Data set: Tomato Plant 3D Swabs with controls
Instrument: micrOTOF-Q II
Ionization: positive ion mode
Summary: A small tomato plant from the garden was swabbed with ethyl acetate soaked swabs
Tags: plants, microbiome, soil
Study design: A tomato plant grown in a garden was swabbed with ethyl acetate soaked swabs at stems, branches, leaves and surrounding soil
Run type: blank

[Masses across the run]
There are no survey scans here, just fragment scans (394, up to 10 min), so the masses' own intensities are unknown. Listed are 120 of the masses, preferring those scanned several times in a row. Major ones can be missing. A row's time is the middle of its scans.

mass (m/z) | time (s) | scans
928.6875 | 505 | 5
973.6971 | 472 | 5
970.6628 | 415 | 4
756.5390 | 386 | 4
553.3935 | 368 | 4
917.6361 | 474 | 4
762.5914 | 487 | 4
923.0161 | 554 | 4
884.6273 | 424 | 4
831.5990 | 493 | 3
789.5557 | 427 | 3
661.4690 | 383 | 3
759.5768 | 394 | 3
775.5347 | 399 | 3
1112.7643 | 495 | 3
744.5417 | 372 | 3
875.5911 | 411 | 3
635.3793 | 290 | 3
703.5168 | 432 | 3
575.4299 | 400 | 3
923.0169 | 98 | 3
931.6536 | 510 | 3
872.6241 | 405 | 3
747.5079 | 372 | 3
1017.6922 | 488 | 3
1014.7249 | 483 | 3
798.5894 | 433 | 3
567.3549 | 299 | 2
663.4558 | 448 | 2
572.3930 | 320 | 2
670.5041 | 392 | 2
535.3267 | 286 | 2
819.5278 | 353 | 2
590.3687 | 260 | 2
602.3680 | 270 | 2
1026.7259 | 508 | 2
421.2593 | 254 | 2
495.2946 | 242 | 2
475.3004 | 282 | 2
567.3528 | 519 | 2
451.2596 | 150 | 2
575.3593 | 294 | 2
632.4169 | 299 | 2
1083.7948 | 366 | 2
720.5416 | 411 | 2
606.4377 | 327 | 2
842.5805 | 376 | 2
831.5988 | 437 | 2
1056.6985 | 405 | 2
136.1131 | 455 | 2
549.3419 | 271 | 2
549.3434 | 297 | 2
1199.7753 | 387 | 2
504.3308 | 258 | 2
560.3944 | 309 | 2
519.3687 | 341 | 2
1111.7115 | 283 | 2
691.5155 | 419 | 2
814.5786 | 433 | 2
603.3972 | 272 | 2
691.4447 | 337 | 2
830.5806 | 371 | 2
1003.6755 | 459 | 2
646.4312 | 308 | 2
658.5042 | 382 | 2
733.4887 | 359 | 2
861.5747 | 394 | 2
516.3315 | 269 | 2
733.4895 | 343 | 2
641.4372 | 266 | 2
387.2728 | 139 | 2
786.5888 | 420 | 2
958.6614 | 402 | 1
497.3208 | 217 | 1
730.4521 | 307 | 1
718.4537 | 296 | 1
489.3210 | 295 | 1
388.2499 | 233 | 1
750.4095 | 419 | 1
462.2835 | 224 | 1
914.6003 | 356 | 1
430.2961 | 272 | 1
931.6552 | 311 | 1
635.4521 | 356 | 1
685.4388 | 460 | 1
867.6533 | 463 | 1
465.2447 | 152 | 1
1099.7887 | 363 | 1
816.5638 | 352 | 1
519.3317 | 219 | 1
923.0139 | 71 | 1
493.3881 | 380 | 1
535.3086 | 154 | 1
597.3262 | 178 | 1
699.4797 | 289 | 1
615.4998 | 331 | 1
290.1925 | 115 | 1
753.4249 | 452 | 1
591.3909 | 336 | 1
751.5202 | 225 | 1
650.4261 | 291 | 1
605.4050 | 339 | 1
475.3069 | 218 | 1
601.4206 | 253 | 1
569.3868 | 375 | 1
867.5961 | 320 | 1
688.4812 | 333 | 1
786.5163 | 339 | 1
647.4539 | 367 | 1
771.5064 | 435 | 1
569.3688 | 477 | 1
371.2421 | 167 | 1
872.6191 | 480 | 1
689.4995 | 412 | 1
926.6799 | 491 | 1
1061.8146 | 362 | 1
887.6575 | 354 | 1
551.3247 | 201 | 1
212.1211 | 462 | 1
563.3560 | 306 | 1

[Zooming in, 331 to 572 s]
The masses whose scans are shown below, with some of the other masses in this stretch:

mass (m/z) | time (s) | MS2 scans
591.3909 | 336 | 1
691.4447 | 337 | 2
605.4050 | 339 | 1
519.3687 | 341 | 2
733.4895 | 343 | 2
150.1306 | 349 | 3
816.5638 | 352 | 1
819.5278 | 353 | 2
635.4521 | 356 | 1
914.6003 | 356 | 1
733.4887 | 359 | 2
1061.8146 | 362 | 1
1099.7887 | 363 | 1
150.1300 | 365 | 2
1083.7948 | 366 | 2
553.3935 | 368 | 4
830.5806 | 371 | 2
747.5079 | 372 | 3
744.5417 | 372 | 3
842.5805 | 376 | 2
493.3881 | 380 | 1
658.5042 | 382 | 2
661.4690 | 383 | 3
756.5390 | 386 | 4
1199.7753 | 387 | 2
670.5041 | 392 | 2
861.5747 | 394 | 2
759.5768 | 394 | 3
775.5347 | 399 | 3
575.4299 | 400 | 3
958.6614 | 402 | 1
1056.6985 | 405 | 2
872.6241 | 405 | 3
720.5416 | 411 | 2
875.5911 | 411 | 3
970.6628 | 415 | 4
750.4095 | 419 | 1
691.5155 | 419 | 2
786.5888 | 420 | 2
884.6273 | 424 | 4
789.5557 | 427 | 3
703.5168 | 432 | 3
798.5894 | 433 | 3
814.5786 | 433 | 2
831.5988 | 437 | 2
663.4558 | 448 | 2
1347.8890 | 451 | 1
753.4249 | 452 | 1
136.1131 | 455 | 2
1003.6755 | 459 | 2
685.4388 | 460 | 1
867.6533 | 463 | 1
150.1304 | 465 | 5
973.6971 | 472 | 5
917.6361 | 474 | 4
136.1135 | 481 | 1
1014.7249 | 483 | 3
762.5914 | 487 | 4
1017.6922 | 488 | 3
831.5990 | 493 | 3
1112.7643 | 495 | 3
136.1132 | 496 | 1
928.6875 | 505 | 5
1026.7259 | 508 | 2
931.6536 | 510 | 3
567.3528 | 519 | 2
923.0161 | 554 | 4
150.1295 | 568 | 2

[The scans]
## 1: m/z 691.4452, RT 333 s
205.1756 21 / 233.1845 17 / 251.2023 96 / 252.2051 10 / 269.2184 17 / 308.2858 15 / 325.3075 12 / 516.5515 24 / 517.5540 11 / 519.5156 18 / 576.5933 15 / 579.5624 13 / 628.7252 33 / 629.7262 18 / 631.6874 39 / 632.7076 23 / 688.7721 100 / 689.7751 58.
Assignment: Best ion formula, uncertain: C37H64NaO10+. A better scan would help confirm this. Much of the strong signal is not assigned to this ion.

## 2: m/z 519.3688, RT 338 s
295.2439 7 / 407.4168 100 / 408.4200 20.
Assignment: Best ion formula, uncertain: C29H52NaO6+. A better scan would help confirm this.

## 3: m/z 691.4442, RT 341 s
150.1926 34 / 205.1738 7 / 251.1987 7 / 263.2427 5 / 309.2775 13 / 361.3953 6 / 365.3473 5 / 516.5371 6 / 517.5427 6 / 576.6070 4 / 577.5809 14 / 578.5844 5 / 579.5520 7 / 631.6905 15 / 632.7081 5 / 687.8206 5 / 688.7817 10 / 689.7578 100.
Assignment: Best ion formula, uncertain: C37H64NaO10+. A better scan would help confirm this. Much of the strong signal is not assigned to this ion.

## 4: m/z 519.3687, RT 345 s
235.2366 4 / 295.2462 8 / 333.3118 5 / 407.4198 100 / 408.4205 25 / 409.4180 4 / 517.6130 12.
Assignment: Best ion formula, uncertain: C29H52NaO6+. A better scan would help confirm this.

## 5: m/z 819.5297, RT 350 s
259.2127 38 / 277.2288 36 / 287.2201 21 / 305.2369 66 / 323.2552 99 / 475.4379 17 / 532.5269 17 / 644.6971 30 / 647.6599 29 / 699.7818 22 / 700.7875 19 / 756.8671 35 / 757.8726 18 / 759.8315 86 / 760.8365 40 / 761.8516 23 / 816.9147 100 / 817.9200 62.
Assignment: Best ion formula, uncertain: C44H76NaO12+. A better scan would help confirm this. Much of the strong signal is not assigned to this ion.

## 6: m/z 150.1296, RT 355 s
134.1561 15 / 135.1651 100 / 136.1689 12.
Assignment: Best ion formula, uncertain: C10H16N+. A better scan would help confirm this.

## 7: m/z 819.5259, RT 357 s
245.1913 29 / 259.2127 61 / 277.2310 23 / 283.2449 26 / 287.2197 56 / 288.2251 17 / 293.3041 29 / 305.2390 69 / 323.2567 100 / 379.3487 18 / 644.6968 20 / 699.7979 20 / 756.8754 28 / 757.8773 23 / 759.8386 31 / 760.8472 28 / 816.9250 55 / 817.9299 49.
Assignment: Best ion formula, uncertain: C44H76NaO12+. A better scan would help confirm this. Much of the strong signal is not assigned to this ion.

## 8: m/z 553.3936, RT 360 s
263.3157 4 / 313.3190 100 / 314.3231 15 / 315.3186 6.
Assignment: Best ion formula, uncertain: C30H58NaO5S+. A better scan would help confirm this. Much of the strong signal is not assigned to this ion.

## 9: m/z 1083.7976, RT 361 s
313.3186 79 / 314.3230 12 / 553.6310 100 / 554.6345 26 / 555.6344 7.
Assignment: Best ion formula, uncertain: C60H116NaO10S2+. Another ion of the same compound would help confirm this. Much of the strong signal is not assigned to this ion.

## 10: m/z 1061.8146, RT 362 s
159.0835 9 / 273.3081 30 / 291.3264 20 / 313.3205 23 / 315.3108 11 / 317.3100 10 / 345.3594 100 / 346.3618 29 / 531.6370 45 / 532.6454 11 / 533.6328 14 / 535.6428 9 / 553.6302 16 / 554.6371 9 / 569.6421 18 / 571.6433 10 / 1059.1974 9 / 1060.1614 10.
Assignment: Best ion formula, uncertain: C60H117O10S2+. Another ion of the same compound would help confirm this. Much of the strong signal is not assigned to this ion.

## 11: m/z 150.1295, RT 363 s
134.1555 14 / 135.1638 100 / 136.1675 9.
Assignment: Best ion formula, uncertain: C10H16N+. A better scan would help confirm this.

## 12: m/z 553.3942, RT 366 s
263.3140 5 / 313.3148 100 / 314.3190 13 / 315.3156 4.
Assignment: Best ion formula, uncertain: C30H58NaO5S+. A better scan would help confirm this.
Assigned peaks:
313.3148 C20H41O2+
Chance of each structure for C30H58O5S [M+Na]+:
Didodecyl 3,3'-sulphinylbispropionate, CCCCCCCCCCCCOC(=O)CC[S+]([O-])CCC(=O)OCCCCCCCCCCCC (0.24)
not listed (0.76)

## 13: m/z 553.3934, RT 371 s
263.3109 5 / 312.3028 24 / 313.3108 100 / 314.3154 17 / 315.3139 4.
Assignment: Best ion formula, uncertain: C30H58NaO5S+. A better scan would help confirm this.
Assigned peaks:
313.3108 C20H41O2+
Chance of each structure for C30H58O5S [M+Na]+:
Didodecyl 3,3'-sulphinylbispropionate, CCCCCCCCCCCCOC(=O)CC[S+]([O-])CCC(=O)OCCCCCCCCCCCC (0.24)
not listed (0.76)

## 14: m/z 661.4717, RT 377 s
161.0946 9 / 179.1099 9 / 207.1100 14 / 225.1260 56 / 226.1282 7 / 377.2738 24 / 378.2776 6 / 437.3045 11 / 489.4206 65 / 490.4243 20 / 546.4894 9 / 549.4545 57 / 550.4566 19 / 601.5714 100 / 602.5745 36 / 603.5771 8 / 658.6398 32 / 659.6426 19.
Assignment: Best ion formula, uncertain: C37H66NaO8+. A better scan would help confirm this.

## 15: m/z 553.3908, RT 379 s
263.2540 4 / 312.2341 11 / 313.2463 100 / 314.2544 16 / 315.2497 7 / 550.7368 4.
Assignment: Best ion formula, uncertain: C30H58NaO5S+. A better scan would help confirm this. Much of the strong signal is not assigned to this ion.

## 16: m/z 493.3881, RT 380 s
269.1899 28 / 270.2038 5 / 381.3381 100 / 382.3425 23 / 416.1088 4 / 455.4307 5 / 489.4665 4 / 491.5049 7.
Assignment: Ion C28H54NaO5+, likely [M+Na]+ of C28H54O5; structure open. A better scan would help confirm this.
Chance of each structure for C28H54O5 [M+Na]+:
2-ethylhexyl 6-[6-(2-ethylhexoxy)-6-oxohexoxy]hexanoate, CCCCC(CC)COC(=O)CCCCCOCCCCCC(=O)OCC(CC)CCCC (0.15)
not listed (0.85)

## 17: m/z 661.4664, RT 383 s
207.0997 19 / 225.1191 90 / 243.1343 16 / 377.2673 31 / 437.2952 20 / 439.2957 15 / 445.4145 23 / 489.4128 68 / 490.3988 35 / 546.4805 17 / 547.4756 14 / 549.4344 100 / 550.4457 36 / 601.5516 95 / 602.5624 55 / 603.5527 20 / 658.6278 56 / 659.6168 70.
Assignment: Best ion formula, uncertain: C37H66NaO8+. A better scan would help confirm this.

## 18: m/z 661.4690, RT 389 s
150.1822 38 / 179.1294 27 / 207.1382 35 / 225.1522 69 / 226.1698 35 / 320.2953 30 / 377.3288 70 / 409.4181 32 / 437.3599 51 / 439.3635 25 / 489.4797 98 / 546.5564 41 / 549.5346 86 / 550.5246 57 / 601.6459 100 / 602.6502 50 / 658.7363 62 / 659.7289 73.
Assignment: Best ion formula, uncertain: C37H66NaO8+. A better scan would help confirm this.

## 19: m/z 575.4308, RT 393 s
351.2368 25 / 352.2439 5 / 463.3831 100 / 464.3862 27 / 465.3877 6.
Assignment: Ion C33H60NaO6+, likely [M+Na]+ of C33H60O6; structure open. A better scan would help confirm this.
Chance of each structure for C33H60O6 [M+Na]+:
tris(2-ethylhexyl) cyclohexane-1,2,4-tricarboxylate, CCCCC(CC)COC(=O)C1CCC(C(=O)OCC(CC)CCCC)C(C(=O)OCC(CC)CCCC)C1 (0.22)
tris(2-ethylhexyl) cyclohexane-1,3,5-tricarboxylate, CCCCC(CC)COC(=O)C1CC(C(=O)OCC(CC)CCCC)CC(C(=O)OCC(CC)CCCC)C1 (0.07)
tris(2-ethylhexyl) cyclohexane-1,2,3-tricarboxylate, CCCCC(CC)COC(=O)C1CCCC(C(=O)OCC(CC)CCCC)C1C(=O)OCC(CC)CCCC (0.03)
not listed (0.68)

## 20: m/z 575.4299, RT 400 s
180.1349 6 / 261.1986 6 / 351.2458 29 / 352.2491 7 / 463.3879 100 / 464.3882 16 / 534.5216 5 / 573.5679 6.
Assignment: Ion C33H60NaO6+, likely [M+Na]+ of C33H60O6; structure open. A better scan would help confirm this.
Chance of each structure for C33H60O6 [M+Na]+:
tris(2-ethylhexyl) cyclohexane-1,2,4-tricarboxylate, CCCCC(CC)COC(=O)C1CCC(C(=O)OCC(CC)CCCC)C(C(=O)OCC(CC)CCCC)C1 (0.19)
tris(2-ethylhexyl) cyclohexane-1,3,5-tricarboxylate, CCCCC(CC)COC(=O)C1CC(C(=O)OCC(CC)CCCC)CC(C(=O)OCC(CC)CCCC)C1 (0.06)
not listed (0.75)

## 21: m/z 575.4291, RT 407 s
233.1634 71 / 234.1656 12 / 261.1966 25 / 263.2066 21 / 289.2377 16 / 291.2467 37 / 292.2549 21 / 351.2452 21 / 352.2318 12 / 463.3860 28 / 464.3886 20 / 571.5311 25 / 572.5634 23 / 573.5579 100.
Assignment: Best ion formula, uncertain: C33H60NaO6+. A better scan would help confirm this.

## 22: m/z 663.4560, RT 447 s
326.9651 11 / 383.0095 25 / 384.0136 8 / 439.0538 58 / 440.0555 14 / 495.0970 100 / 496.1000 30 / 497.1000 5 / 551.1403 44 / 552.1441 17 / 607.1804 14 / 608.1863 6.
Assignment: Ion formula C42H64O4P+; adduct and structure open. A better scan would help confirm this. Much of the strong signal is not assigned to this ion.

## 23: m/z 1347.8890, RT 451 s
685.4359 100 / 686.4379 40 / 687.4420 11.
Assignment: Ion formula C84H126NaO8P2+; adduct and structure open. Another ion of the same compound would help confirm this. Much of the strong signal is not assigned to this ion.

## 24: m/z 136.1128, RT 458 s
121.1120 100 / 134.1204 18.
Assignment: Ion formula C9H14N+; adduct and structure open. A better scan would help confirm this.

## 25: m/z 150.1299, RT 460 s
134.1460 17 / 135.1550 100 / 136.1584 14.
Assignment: Best ion formula, uncertain: C10H16N+. A better scan would help confirm this.

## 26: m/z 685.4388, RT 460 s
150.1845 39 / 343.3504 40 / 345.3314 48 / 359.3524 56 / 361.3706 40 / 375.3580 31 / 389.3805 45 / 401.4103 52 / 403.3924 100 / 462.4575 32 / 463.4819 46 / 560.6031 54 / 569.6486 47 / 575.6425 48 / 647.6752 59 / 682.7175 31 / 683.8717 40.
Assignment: Best ion formula, uncertain: C42H63NaO4P+. Another ion of the same compound would help confirm this.

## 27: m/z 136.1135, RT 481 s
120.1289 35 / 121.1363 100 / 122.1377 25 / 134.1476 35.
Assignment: Best ion formula, uncertain: C9H14N+. A better scan would help confirm this.

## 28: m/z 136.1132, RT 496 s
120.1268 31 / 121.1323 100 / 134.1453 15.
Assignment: Ion formula C9H14N+; adduct and structure open. A better scan would help confirm this.

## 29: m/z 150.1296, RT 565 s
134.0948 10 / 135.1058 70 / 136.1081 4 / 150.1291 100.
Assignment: Best ion formula, uncertain: C10H16N+.

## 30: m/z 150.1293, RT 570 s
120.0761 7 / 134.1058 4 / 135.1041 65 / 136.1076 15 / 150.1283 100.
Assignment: Best ion formula, uncertain: C10H16N+. A better scan would help confirm this.

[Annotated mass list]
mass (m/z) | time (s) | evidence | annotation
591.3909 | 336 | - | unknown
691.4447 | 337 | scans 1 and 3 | tentatively C37H64NaO10+ (the spectrum may be mixed)
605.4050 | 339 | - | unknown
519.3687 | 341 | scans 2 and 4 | tentatively C29H52NaO6+
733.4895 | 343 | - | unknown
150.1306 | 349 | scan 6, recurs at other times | tentatively C10H16N+ (perhaps background, or a peak's tail)
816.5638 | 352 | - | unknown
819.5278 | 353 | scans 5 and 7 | tentatively C44H76NaO12+ (the spectrum may be mixed)
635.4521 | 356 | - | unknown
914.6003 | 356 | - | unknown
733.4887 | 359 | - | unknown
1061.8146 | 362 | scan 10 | tentatively C60H117O10S2+ (the spectrum may be mixed)
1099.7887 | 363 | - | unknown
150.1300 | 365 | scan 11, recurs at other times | tentatively C10H16N+ (perhaps background, or a peak's tail)
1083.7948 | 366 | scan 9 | tentatively C60H116NaO10S2+ (the spectrum may be mixed)
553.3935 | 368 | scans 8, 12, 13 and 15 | tentatively C30H58NaO5S+ (the spectrum may be mixed)
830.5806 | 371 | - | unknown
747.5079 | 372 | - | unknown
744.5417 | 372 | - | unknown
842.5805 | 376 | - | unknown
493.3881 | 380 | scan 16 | probably C28H54O5 [M+Na]+
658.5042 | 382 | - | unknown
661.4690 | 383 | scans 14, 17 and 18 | tentatively C37H66NaO8+
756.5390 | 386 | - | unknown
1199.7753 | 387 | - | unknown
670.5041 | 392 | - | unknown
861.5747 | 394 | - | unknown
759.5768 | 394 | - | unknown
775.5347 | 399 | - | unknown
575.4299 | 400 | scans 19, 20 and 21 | probably C33H60O6 [M+Na]+
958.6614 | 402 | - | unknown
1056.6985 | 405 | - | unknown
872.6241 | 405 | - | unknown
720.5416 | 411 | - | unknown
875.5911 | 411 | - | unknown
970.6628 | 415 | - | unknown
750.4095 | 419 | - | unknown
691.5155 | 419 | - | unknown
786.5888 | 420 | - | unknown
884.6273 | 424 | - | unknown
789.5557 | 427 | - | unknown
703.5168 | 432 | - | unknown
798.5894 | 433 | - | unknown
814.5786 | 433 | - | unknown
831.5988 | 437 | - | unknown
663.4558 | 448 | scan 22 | probably C42H64O4P+ (the spectrum may be mixed)
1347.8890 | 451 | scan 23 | probably C84H126NaO8P2+ (the spectrum may be mixed)
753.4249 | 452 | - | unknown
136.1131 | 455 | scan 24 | probably C9H14N+
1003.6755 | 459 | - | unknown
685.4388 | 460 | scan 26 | tentatively C42H63NaO4P+
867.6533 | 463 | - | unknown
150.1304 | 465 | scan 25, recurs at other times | tentatively C10H16N+ (perhaps background, or a peak's tail)
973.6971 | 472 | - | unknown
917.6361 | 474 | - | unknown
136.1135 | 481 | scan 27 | tentatively C9H14N+
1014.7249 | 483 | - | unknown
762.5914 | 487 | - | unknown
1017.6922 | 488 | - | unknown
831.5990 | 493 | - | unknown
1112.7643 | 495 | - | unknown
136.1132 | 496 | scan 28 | probably C9H14N+
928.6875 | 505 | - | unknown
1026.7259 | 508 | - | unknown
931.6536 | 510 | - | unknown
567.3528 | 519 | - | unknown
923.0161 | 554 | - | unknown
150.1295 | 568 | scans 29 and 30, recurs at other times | tentatively C10H16N+ (perhaps background, or a peak's tail)